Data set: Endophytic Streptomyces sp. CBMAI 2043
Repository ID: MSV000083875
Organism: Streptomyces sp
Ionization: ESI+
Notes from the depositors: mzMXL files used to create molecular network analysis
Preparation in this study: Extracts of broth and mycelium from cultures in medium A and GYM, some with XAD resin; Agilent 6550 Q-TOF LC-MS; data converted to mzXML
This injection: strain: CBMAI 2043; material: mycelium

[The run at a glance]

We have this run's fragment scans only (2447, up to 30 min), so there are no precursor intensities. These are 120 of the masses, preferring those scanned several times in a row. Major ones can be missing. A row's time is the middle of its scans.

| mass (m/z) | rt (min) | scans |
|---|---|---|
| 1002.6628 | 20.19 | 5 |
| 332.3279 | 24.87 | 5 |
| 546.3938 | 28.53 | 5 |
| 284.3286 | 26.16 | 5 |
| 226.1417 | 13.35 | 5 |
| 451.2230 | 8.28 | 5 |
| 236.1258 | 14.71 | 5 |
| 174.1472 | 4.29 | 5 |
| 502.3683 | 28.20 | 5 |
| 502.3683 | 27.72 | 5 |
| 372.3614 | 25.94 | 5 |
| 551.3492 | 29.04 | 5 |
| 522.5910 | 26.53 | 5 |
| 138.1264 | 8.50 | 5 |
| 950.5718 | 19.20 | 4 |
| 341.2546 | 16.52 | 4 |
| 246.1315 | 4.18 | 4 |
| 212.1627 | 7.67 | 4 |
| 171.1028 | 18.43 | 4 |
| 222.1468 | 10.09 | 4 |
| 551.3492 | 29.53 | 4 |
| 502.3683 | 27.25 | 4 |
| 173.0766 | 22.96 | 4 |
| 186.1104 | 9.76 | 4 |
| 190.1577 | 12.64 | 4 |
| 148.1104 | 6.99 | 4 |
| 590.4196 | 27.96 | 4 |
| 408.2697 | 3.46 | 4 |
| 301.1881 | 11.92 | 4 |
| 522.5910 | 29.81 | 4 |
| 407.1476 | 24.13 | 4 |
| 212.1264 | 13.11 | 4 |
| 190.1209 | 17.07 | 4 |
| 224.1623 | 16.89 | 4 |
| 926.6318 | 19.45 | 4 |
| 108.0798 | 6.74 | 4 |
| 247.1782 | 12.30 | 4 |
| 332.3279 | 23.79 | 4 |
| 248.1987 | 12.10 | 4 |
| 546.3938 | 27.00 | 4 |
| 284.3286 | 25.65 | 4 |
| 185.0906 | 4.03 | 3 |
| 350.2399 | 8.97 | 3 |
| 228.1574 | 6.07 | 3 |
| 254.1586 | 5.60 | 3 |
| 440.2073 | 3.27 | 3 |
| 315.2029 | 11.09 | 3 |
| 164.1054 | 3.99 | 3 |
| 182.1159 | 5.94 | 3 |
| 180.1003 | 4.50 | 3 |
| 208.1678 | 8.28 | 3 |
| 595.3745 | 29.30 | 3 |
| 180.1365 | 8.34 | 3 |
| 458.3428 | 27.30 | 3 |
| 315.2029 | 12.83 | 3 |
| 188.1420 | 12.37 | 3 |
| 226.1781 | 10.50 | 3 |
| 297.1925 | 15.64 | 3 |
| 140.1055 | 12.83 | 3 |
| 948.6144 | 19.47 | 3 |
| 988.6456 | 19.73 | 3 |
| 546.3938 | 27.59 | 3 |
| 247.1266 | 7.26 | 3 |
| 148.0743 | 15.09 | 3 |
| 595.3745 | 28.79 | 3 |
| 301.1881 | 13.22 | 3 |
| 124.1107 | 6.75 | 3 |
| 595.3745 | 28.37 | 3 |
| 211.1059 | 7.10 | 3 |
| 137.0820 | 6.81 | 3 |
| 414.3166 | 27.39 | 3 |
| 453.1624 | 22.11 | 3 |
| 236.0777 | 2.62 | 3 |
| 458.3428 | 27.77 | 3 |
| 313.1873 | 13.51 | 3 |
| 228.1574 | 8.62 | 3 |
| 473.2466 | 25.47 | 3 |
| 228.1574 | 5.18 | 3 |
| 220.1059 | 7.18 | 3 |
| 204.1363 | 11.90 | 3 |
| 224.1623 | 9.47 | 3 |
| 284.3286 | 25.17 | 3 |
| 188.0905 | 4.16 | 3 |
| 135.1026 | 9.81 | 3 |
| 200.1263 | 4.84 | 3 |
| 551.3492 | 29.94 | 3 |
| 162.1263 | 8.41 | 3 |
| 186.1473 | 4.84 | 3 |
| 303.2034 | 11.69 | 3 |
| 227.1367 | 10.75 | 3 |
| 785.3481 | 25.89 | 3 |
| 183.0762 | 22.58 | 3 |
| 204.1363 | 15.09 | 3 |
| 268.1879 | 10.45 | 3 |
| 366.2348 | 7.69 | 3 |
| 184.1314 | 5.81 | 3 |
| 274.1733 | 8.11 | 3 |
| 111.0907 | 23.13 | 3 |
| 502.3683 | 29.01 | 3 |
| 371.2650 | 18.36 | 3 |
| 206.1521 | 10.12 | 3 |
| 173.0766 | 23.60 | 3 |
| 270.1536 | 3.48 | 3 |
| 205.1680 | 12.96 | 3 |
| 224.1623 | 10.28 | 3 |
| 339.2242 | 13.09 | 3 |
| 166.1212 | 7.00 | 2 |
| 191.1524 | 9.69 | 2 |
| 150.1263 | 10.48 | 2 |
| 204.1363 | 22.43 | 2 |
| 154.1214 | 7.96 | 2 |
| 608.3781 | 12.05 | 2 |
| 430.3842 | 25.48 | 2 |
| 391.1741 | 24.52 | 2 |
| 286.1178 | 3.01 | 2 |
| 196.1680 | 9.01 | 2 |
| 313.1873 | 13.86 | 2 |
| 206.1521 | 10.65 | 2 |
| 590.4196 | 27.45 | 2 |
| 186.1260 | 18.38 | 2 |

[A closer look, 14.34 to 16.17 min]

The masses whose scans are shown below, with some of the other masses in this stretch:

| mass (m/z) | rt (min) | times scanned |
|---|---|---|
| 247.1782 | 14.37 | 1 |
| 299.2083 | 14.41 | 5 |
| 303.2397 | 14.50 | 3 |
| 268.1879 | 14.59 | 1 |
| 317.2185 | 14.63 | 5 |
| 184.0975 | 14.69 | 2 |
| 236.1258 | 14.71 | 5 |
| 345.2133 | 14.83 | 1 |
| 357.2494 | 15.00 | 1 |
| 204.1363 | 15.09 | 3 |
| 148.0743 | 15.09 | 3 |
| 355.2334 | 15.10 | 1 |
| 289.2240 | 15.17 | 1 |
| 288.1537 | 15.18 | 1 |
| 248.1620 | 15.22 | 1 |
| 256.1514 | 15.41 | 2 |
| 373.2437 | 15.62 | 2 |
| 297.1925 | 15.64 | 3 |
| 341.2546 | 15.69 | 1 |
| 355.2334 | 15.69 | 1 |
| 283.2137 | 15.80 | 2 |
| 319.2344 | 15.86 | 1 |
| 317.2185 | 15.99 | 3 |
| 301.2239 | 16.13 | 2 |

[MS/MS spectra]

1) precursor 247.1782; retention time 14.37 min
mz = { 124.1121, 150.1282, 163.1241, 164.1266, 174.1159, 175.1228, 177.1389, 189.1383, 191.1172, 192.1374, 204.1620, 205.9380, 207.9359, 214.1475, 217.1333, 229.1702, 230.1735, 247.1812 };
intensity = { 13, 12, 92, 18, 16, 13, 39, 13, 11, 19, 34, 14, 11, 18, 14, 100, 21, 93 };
Precursor loses H2O to 229.1702, C4H8 to 191.1172. Peaks explained: 229.1702 C15H21N2+, 217.1333 C13H17N2O+, 192.1374 C12H18NO+, 177.1389 C11H17N2+, 175.1228 C11H15N2+, 124.1121 C8H14N+. Ion C15H23N2O+, likely [M+H]+ of C15H22N2O; structure open. Confidence 0.87.

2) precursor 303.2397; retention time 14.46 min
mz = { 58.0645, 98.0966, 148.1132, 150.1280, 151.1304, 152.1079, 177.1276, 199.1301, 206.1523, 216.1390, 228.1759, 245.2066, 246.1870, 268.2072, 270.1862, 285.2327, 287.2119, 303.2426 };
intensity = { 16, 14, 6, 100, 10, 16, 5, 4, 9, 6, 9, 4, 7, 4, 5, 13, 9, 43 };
Peaks explained: 152.1079 C9H14NO+, 150.1280 C10H16N+, 58.0645 C3H8N+. Ion C19H31N2O+; neutral C19H30N2O, RDBE 6; structure open.

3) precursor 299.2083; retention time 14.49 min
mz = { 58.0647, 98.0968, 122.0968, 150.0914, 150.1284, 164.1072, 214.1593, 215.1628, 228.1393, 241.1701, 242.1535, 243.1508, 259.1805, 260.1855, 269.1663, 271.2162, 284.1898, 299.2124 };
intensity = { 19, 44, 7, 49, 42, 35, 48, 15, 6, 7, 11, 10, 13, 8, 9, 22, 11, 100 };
Precursor loses CO to 271.2162. Candidate ion formulas, none certain: C19H27N2O+ 0.84. Top candidate: [M+H]+ of C19H26N2O. If C19H27N2O+: assigned ions: 271.2162 C18H27N2+, 214.1593 C15H20N+, 164.1072 C10H14NO+, 150.1284 C10H16N+, 150.0914 C9H12NO+, 98.0968 C6H12N+. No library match.

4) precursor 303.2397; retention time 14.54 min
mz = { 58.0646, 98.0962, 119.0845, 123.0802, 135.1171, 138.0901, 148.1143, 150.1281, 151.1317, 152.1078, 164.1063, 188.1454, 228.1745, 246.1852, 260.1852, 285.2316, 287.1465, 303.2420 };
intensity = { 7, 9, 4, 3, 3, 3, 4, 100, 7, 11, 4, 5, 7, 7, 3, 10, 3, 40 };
C19H31N2O+ fits the precursor's mass; [M+H]+ of C19H30N2O. Structure not assigned.

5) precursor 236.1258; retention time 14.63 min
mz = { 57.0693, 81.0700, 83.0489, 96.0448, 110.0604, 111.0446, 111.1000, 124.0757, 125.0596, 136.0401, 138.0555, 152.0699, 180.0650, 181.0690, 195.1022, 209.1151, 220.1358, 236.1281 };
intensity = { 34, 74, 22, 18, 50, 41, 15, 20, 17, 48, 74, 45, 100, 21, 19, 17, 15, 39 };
Assigned ions: 180.0650 C9H10NO3+, 138.0555 C7H8NO2+, 110.0604 C6H8NO+, 81.0700 C6H9+. Ion C13H18NO3+, likely [M+H]+ of C13H17NO3; structure open. Confidence 0.91.

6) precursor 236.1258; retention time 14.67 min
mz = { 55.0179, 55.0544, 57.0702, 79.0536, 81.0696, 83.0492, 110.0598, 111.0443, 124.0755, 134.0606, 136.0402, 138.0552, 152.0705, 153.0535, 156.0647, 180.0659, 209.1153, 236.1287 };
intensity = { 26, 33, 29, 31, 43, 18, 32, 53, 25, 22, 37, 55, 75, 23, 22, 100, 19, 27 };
Peaks explained: 180.0659 C9H10NO3+, 152.0705 C8H10NO2+. Ion C13H18NO3+, likely [M+H]+ of C13H17NO3; structure open. Confidence 0.92.

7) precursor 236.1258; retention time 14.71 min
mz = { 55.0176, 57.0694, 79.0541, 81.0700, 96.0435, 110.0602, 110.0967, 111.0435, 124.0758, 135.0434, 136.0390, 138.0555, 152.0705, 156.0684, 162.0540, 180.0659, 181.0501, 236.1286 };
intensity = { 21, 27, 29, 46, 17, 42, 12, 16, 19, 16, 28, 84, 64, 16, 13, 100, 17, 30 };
Fragments: 180.0659 C9H10NO3+, 152.0705 C8H10NO2+, 138.0555 C7H8NO2+. Ion C13H18NO3+, likely [M+H]+ of C13H17NO3; structure open. Confidence 0.92.

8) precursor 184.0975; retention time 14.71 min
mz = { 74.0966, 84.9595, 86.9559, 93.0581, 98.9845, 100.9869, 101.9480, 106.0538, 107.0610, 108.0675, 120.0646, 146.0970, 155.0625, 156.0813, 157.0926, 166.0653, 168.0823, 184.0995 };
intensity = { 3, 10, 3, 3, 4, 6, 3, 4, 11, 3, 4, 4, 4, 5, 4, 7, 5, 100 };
Small ions: 146.0970 C10H12N+, 74.0966 C4H12N+. No formula scored well. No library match.

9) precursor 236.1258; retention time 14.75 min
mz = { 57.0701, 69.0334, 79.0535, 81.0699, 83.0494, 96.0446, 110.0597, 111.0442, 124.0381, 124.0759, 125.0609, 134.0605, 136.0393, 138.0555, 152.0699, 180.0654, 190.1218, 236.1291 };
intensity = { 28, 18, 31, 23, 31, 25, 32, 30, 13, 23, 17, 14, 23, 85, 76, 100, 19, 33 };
Fragments: 180.0654 C9H10NO3+, 152.0699 C8H10NO2+, 138.0555 C7H8NO2+, 110.0597 C6H8NO+. Ion C13H18NO3+, likely [M+H]+ of C13H17NO3; structure open. Confidence 0.92.

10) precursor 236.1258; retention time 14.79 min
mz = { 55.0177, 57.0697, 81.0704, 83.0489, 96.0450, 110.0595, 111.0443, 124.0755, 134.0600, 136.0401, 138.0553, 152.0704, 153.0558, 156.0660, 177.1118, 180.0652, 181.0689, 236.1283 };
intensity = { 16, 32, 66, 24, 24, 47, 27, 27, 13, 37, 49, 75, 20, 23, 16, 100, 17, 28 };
Assigned product ions: 180.0652 C9H10NO3+, 152.0704 C8H10NO2+, 81.0704 C6H9+. Ion C13H18NO3+, likely [M+H]+ of C13H17NO3; structure open. Confidence 0.92.

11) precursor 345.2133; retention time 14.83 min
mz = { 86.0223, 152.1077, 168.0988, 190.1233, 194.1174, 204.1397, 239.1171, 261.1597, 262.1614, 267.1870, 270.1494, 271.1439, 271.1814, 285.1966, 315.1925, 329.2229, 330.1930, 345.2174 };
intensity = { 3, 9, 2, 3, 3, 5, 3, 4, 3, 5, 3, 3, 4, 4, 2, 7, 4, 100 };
Candidate ion formulas, none certain: C20H29N2O3+ 0.63. Top candidate: [M+H]+ of C20H28N2O3. If C20H29N2O3+: fragment formulas: 285.1966 C18H25N2O+, 271.1814 C17H23N2O+, 267.1870 C18H23N2+, 152.1077 C9H14NO+. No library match.

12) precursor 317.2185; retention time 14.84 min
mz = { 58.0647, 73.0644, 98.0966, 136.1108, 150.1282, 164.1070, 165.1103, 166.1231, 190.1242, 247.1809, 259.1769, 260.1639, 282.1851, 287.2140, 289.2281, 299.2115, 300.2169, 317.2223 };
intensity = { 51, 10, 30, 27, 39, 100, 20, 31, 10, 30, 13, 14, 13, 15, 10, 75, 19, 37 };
Precursor loses H2O to 299.2115, H2O + NH3 to 282.1851. Candidate ion formulas, none certain: C19H29N2O2+ 0.86. Top candidate: [M+H]+ of C19H28N2O2. If C19H29N2O2+: fragments: 299.2115 C19H27N2O+, 166.1231 C10H16NO+, 164.1070 C10H14NO+, 150.1282 C10H16N+, 98.0966 C6H12N+, 58.0647 C3H8N+. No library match.

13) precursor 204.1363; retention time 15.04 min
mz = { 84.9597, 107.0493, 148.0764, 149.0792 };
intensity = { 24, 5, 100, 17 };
Fragments: 148.0764 C9H10NO+, 107.0493 C7H7O+. Ion formula C13H18NO+; adduct and structure open. Confidence 0.99.

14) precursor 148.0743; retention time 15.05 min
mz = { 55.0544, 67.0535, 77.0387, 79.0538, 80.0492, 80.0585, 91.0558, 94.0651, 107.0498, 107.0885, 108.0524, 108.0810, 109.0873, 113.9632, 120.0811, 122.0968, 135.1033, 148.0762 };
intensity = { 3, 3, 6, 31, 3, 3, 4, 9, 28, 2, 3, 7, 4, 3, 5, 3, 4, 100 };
Fragments: 120.0811 C8H10N+, 107.0498 C7H7O+, 94.0651 C6H8N+, 79.0538 C6H7+, 77.0387 C6H5+, 55.0544 C4H7+. Ion formula C9H10NO+; adduct and structure open. Confidence 1.00.

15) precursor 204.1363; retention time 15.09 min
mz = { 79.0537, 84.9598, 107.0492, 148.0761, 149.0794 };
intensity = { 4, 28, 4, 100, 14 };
Assigned ions: 148.0761 C9H10NO+, 107.0492 C7H7O+. Ion formula C13H18NO+; adduct and structure open. Confidence 0.99.

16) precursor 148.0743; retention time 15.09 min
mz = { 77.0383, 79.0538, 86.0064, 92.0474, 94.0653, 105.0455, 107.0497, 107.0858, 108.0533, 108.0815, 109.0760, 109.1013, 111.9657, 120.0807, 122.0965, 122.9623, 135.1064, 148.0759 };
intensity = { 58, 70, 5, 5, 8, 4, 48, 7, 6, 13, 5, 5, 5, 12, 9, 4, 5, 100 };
Assigned product ions: 79.0538 C6H7+, 77.0383 C6H5+. Ion formula C9H10NO+; adduct and structure open. Confidence 1.00.

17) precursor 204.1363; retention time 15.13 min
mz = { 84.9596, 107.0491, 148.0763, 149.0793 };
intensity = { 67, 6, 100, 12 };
Assigned product ions: 148.0763 C9H10NO+, 107.0491 C7H7O+. Ion formula C13H18NO+; adduct and structure open. Confidence 0.99.

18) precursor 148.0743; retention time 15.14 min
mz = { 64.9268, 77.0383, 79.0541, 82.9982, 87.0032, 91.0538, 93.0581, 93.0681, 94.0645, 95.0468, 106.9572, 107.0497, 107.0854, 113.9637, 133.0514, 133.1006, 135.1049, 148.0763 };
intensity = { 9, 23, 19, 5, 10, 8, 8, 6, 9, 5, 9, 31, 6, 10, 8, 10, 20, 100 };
Assigned ions: 107.0497 C7H7O+, 94.0645 C6H8N+, 91.0538 C7H7+, 79.0541 C6H7+, 77.0383 C6H5+. Ion formula C9H10NO+; adduct and structure open. Confidence 0.95.

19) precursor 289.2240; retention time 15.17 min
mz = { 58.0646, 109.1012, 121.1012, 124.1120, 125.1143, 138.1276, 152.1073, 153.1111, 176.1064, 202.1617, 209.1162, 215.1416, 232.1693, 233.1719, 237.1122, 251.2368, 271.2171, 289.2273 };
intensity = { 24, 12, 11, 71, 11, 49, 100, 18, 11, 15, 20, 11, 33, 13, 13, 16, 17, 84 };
Precursor loses H2O to 271.2171. Ion C18H29N2O+, likely [M+H]+ of C18H28N2O; structure open. Confidence 0.85.

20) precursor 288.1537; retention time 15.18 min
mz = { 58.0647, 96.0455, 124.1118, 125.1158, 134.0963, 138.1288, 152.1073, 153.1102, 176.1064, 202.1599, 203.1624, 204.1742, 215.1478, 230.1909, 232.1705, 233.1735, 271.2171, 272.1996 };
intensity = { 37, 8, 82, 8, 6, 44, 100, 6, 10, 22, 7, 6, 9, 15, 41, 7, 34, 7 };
Small ions: 134.0963 C9H12N+, 124.1118 C8H14N+, 58.0647 C3H8N+. No formula scored well. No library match.

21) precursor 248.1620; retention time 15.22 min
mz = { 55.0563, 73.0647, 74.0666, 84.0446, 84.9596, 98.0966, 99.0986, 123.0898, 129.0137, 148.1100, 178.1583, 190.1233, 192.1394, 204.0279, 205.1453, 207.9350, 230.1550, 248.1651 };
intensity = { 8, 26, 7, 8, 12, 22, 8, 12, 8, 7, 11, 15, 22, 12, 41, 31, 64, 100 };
Ion formula C15H22NO2+; adduct and structure open. Confidence 0.96.

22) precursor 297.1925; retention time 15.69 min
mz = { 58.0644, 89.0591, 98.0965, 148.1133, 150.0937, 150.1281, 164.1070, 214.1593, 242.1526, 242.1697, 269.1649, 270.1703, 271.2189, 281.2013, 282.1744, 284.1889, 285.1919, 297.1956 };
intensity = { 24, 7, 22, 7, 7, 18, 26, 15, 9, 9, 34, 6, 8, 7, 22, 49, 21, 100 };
Precursor loses C2H4 to 269.1649. Small ions: 150.1281 C10H16N+, 98.0965 C6H12N+, 89.0591 C4H9O2+, 58.0644 C3H8N+. Candidate ion formulas, none certain: C19H25N2O+ 0.24. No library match.

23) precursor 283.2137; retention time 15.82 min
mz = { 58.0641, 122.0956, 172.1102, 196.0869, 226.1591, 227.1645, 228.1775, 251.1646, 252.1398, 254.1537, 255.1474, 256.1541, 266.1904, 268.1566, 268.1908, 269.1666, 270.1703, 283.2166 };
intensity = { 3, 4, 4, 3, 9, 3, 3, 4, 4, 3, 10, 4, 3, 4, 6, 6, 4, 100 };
Precursor loses NH3 to 266.1904. No formula scored well. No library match.

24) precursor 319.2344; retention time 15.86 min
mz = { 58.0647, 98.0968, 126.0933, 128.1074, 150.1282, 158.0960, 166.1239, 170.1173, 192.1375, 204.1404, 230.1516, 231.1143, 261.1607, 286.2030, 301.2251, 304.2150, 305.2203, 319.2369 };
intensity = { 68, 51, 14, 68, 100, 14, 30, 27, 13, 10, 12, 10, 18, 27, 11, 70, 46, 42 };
Ion formula probably C19H31N2O2+. A better scan would help confirm this. Confidence 0.63.

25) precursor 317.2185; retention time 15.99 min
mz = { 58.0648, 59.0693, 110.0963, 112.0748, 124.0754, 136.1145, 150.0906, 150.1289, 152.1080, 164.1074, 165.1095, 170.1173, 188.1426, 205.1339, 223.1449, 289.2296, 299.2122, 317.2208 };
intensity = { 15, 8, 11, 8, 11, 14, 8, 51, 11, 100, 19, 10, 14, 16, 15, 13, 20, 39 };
Small ions: 164.1074 C10H14NO+, 110.0963 C7H12N+, 58.0648 C3H8N+. No formula scored well. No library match.

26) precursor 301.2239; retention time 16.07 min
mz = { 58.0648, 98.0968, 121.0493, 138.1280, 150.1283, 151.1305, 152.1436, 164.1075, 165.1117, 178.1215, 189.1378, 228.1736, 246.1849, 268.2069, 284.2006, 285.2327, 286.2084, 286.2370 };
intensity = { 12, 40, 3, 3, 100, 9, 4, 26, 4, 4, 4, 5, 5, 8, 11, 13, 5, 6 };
Fragment formulas: 164.1075 C10H14NO+, 150.1283 C10H16N+, 98.0968 C6H12N+. Ion formula probably C19H29N2O+. Confidence 0.66.

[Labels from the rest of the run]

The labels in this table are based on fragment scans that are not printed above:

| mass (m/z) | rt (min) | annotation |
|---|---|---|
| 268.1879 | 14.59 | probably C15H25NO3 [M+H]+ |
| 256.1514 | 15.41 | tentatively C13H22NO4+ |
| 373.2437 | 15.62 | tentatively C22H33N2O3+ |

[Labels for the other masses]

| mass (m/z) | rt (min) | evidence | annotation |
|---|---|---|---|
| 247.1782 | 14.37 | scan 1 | probably C15H22N2O [M+H]+ |
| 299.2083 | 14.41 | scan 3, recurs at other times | not assigned (perhaps background, or a peak's tail) |
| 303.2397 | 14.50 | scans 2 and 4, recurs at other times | probably C19H30N2O [M+H]+ (perhaps background, or a peak's tail) |
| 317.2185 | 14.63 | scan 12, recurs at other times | not assigned (perhaps background, or a peak's tail) |
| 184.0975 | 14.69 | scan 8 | not assigned |
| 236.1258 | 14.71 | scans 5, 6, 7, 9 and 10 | probably C13H17NO3 [M+H]+ |
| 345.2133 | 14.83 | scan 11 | not assigned |
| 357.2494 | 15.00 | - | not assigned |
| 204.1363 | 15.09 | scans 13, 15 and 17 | C13H18NO+ |
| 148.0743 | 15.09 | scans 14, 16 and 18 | C9H10NO+ |
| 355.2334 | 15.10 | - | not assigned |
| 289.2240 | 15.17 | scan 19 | probably C18H28N2O [M+H]+ |
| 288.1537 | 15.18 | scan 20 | not assigned |
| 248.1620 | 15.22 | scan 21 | C15H22NO2+ |
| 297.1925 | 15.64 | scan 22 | not assigned |
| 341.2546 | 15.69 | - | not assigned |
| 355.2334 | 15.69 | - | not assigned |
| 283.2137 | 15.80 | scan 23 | not assigned |
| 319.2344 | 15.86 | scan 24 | tentatively C19H31N2O2+ |
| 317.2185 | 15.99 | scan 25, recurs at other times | not assigned (perhaps background, or a peak's tail) |
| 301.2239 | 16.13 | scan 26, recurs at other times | tentatively C19H29N2O+ (perhaps background, or a peak's tail) |